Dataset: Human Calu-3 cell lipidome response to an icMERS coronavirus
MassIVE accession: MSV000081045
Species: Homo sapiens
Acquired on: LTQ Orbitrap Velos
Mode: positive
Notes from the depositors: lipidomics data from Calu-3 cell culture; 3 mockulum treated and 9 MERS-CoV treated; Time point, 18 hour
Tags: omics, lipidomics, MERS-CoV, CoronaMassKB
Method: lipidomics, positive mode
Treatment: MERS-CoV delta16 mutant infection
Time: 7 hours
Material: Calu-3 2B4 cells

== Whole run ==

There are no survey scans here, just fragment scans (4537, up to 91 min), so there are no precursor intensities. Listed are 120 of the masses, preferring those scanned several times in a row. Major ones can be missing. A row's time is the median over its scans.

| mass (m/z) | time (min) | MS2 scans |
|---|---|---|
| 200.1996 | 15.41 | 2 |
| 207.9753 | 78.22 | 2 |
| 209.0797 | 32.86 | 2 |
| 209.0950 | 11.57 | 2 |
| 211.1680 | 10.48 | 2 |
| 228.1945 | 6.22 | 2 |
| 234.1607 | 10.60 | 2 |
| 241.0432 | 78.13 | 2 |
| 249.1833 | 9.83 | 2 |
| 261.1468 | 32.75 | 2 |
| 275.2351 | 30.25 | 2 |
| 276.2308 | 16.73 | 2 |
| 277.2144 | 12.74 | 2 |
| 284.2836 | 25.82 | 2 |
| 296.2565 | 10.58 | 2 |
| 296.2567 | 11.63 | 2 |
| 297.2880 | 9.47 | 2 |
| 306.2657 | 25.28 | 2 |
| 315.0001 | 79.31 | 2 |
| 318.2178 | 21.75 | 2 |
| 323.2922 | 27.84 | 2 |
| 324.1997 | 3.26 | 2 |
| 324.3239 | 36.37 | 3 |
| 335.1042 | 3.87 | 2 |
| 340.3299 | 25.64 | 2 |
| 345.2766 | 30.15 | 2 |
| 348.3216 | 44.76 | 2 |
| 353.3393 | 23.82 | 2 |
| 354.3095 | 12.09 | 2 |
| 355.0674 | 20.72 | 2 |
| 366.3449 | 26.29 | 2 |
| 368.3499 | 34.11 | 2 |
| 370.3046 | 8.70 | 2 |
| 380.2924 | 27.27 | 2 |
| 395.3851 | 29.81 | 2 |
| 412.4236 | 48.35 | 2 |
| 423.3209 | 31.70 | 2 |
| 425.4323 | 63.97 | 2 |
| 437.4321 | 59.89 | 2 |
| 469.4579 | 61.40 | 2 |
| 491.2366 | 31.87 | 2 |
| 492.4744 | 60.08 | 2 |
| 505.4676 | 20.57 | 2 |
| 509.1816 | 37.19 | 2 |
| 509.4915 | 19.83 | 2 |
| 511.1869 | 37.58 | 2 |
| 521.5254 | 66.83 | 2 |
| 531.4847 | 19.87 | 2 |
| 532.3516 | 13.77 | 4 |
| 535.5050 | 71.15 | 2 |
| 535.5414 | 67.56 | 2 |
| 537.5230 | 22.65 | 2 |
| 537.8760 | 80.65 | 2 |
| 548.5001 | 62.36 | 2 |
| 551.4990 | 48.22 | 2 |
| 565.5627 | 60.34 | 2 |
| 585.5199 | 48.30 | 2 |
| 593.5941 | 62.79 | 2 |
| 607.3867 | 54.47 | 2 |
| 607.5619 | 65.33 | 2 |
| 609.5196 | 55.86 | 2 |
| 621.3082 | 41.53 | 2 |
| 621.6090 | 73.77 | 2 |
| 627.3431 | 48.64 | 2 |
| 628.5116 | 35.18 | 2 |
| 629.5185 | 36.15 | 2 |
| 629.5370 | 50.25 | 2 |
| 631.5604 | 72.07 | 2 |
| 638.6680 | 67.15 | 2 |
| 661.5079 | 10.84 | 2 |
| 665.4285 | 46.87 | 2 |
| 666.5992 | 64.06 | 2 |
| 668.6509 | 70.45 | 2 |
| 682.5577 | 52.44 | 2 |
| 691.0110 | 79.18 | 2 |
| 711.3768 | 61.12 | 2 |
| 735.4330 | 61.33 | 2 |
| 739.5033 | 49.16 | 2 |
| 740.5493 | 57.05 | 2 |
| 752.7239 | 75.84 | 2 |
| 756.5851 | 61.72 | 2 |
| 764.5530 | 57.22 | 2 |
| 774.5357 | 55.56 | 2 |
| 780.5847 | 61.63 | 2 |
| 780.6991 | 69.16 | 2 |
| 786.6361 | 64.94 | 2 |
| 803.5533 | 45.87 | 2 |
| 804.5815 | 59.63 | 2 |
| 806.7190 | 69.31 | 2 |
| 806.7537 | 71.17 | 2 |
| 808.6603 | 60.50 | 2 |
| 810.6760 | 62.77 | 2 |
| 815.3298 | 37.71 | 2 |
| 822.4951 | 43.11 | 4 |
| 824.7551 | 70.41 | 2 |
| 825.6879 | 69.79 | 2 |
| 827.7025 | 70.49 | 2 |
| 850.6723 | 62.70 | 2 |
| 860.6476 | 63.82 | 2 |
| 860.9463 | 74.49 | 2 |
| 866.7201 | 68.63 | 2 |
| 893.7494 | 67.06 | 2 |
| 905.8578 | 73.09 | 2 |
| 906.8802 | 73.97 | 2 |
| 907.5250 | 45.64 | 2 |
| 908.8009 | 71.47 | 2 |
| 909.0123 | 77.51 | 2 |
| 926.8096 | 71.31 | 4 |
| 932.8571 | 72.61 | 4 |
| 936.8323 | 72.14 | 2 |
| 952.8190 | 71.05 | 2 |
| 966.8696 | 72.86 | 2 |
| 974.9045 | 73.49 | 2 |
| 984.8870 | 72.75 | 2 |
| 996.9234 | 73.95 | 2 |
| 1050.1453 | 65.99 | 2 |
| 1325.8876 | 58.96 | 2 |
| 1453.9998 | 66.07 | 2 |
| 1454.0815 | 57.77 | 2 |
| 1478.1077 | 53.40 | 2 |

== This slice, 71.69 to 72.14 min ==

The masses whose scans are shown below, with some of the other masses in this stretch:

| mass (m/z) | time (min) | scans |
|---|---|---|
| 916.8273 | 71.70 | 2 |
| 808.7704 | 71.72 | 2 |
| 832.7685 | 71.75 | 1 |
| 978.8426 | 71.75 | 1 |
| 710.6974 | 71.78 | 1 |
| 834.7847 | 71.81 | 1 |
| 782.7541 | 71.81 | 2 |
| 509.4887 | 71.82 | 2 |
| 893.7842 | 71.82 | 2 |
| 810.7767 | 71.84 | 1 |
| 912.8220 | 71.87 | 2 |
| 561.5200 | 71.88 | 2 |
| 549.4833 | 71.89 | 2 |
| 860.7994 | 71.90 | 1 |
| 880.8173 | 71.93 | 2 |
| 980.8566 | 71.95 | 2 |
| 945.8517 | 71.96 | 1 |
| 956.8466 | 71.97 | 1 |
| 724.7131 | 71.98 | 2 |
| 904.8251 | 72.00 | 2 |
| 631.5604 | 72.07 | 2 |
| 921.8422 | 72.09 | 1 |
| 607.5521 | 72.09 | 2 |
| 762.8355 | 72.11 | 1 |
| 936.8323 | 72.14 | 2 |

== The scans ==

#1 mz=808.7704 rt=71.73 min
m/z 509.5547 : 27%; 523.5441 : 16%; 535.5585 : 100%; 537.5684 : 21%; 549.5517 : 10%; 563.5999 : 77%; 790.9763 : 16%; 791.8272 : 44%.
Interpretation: Tentative composition C51H102NO5+. A better scan would help confirm this.

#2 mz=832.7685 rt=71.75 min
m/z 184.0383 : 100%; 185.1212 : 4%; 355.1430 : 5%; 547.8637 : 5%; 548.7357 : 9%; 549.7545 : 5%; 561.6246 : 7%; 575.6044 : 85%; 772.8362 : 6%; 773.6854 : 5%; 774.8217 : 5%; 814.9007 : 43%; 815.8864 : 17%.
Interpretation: Tentative composition C53H102NO5+. A better scan would help confirm this.

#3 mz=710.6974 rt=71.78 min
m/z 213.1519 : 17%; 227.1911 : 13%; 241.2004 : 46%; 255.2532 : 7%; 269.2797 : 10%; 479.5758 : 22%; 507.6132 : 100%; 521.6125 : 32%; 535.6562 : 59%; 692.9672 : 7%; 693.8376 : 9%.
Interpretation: Tentative composition C45H92NO4+. A better scan would help confirm this.

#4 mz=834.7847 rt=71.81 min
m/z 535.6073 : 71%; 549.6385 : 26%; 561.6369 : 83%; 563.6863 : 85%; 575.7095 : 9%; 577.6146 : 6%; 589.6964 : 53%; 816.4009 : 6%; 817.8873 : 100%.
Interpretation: The ion is C53H104NO5+. A better scan would help confirm this.

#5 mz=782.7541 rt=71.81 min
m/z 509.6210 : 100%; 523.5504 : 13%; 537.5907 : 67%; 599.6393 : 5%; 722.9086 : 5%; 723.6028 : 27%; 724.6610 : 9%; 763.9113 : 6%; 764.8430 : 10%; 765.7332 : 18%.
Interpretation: Tentative composition C49H100NO5+.

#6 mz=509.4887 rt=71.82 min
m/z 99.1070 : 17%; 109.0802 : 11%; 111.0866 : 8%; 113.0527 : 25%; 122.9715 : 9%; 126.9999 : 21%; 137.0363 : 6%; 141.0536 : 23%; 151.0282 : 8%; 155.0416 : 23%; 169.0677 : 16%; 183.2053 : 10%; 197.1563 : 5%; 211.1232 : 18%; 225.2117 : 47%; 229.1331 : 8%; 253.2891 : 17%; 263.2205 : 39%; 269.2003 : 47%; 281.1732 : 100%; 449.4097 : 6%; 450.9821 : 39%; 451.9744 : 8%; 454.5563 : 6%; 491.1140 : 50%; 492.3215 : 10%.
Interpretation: Tentative composition C33H65O3+. A better scan would help confirm this. Much of the strong signal is not assigned to this ion.

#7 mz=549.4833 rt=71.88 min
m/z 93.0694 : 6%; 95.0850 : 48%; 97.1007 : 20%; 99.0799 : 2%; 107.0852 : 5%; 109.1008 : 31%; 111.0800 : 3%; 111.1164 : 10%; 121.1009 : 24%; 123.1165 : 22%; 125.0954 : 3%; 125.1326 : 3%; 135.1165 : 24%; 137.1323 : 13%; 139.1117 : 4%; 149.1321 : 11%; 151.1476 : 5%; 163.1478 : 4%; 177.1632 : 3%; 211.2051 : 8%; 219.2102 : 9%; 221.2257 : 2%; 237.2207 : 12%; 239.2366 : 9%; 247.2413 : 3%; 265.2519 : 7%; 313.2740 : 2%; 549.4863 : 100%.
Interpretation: The ion is C35H65O4+. Class: Glycerolipids.
Assigned peaks: 549.4863: C35H65O4+ precursor; 313.2740: C19H37O3+; 265.2519: C18H33O+; 247.2413: C18H31+; 239.2366: C16H31O+; 237.2207: C16H29O+; 221.2257: C16H29+; 219.2102: C16H27+; 211.2051: C14H27O+; 177.1632: C13H21+; 163.1478: C12H19+; 151.1476: C11H19+; 149.1321: C11H17+; 139.1117: C9H15O+; 137.1323: C10H17+; 135.1165: C10H15+; 125.1326: C9H17+; 125.0954: C8H13O+; 123.1165: C9H15+; 121.1009: C9H13+; 111.1164: C8H15+; 111.0800: C7H11O+; 109.1008: C8H13+; 107.0852: C8H11+; 99.0799: C6H11O+; 97.1007: C7H13+; 95.0850: C7H11+; 93.0694: C7H9+

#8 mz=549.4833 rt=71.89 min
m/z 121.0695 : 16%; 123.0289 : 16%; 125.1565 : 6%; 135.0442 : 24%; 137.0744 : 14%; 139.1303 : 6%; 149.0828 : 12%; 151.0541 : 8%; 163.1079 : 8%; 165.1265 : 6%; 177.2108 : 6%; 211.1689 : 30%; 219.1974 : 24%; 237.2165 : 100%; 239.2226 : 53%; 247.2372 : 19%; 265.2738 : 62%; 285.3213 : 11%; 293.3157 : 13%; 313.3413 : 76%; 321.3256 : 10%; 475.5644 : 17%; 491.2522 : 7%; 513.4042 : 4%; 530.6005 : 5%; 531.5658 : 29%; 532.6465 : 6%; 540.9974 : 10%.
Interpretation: The ion is C35H65O4+. A better scan would help confirm this.

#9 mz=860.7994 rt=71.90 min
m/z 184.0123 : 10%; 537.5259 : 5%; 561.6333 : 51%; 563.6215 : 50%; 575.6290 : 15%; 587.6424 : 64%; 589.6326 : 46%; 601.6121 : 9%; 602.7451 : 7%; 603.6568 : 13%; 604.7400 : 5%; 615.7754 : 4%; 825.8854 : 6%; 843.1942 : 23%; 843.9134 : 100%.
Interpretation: Tentative composition C55H106NO5+. A better scan would help confirm this.

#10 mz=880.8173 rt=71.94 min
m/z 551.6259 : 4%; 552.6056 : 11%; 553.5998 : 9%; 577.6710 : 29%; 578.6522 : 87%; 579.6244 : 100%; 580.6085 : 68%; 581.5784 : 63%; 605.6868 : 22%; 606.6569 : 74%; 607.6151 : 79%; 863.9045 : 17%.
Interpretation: Tentative composition C55H108NO6+. What was isolated is the M+2 isotope of that ion.

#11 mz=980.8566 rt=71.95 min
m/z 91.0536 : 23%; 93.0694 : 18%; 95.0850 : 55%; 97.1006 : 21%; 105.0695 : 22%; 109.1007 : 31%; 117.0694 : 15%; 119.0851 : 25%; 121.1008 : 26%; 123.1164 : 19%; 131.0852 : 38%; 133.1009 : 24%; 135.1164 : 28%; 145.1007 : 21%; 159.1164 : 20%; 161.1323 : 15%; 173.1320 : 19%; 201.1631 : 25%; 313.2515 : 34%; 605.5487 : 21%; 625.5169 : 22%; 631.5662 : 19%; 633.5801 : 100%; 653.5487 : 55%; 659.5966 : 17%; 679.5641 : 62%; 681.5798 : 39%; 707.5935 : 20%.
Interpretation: [M+NH4]+ of TG 60:6, C63H110O6 (rule-based lipid annotation).
Assigned peaks: 707.5935: C47H79O4+; 681.5798: C45H77O4+; 679.5641: C45H75O4+; 659.5966: C43H79O4+; 653.5487: C43H73O4+; 633.5801: C41H77O4+; 631.5662: C41H75O4+; 625.5169: C41H69O4+; 605.5487: C39H73O4+; 313.2515: C22H33O+; 201.1631: C15H21+; 173.1320: C13H17+; 161.1323: C12H17+; 159.1164: C12H15+; 145.1007: C11H13+; 135.1164: C10H15+; 133.1009: C10H13+; 131.0852: C10H11+; 123.1164: C9H15+; 121.1008: C9H13+; 119.0851: C9H11+; 117.0694: C9H9+; 109.1007: C8H13+; 105.0695: C8H9+; 97.1006: C7H13+; 95.0850: C7H11+; 93.0694: C7H9+; 91.0536: C7H7+

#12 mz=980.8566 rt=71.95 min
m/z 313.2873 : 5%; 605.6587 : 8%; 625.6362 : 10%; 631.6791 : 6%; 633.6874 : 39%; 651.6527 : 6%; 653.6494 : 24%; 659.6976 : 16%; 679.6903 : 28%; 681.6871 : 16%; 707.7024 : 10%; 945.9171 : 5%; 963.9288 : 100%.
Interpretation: Tentative composition C63H114NO6+. A better scan would help confirm this.

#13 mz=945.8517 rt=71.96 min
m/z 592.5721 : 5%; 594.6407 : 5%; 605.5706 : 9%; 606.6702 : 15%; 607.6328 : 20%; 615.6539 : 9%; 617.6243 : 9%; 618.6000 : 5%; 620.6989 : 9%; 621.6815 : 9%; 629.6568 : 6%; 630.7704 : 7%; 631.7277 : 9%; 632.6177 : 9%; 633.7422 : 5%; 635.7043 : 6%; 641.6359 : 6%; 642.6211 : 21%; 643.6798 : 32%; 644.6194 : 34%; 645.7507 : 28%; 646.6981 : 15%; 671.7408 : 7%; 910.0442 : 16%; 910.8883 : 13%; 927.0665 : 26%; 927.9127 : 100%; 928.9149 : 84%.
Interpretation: Tentative composition C59H113N2O6+. This ion alone may not settle the call.

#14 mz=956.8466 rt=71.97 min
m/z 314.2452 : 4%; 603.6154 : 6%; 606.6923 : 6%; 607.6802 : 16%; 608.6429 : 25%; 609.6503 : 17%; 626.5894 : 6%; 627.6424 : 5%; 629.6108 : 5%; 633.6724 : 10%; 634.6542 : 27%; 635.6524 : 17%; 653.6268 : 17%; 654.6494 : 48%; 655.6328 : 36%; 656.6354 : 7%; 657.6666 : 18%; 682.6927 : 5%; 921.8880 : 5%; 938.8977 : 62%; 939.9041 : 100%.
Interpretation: Tentative composition C61H112NO6+. What was isolated is the M+2 isotope of that ion.

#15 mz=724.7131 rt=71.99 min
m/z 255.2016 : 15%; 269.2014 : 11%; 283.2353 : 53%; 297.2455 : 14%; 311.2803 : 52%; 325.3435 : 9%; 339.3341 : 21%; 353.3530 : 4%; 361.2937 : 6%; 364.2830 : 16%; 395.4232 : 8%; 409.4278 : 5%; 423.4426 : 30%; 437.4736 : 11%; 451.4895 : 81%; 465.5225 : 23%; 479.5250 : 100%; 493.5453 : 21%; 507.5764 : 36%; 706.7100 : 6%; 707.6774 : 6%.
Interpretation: Tentative composition C46H94NO4+. A better scan would help confirm this.

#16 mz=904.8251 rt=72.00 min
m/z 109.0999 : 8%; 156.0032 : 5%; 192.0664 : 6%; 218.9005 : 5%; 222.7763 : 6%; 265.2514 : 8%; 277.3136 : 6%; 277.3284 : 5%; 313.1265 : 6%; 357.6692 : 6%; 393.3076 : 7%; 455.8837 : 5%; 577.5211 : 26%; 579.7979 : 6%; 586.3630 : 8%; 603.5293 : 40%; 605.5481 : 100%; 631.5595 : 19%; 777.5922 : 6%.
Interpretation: Level 3: TG 54:2 | C57H106O6 | [M+NH4]+. Only the total of carbons and double bonds is known.
Assigned peaks: 605.5481: C39H73O4+; 265.2514: C18H33O+; 109.0999: C8H13+

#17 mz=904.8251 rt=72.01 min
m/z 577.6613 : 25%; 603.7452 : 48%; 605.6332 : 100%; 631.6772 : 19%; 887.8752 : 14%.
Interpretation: Tentative composition C57H110NO6+. A better scan would help confirm this.

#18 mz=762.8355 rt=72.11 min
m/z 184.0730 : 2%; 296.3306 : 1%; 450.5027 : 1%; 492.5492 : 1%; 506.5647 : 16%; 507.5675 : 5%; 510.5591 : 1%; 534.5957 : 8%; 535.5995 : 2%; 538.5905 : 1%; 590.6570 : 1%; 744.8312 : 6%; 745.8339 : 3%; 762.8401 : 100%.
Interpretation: Tentatively hexadecyl-hydroxy-dioctadecylazanium, CCCCCCCCCCCCCCCCCC[N+](O)(CCCCCCCCCCCCCCCC)CCCCCCCCCCCCCCCCCC or a related isomer (C52H108NO, [M]+).
Assigned peaks: 762.8401: C52H108NO+ precursor; 744.8312: C52H106N+ (H2O lost); 590.6570: C41H84N+; 538.5905: C36H76NO+; 534.5957: C37H76N+; 510.5591: C34H72NO+; 506.5647: C35H72N+; 492.5492: C34H70N+; 450.5027: C31H64N+; 296.3306: C20H42N+

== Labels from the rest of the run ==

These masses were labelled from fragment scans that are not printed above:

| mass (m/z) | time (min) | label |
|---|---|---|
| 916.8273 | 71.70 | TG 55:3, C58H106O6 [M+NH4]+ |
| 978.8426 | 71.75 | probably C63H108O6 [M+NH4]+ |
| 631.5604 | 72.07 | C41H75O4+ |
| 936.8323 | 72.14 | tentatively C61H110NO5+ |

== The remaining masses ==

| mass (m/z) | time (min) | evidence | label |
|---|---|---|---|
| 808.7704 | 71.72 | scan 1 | tentatively C51H102NO5+ |
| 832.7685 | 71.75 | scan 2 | tentatively C53H102NO5+ |
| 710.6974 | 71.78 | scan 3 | tentatively C45H92NO4+ |
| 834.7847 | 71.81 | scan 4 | probably C53H104NO5+ |
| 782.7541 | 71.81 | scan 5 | tentatively C49H100NO5+ |
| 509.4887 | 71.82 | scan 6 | tentatively C33H65O3+ (the spectrum may be mixed) |
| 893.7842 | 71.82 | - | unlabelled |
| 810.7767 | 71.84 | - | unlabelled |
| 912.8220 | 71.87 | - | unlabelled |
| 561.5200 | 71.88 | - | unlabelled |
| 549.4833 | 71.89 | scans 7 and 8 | C35H65O4+ |
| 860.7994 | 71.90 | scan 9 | tentatively C55H106NO5+ |
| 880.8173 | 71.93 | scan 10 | perhaps an isotope peak of C55H108NO6+ |
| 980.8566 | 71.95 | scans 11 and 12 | TG 60:6, C63H110O6 [M+NH4]+ |
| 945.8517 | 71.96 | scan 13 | tentatively C59H113N2O6+ |
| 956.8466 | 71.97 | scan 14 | perhaps an isotope peak of C61H112NO6+ |
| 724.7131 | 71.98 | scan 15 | tentatively C46H94NO4+ |
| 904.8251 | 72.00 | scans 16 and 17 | TG 54:2, C57H106O6 [M+NH4]+ |
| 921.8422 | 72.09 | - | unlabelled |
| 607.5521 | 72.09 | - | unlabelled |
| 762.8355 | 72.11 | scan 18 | tentatively hexadecyl-hydroxy-dioctadecylazanium or an isomer, C52H108NO [M]+, usually a lab contaminant |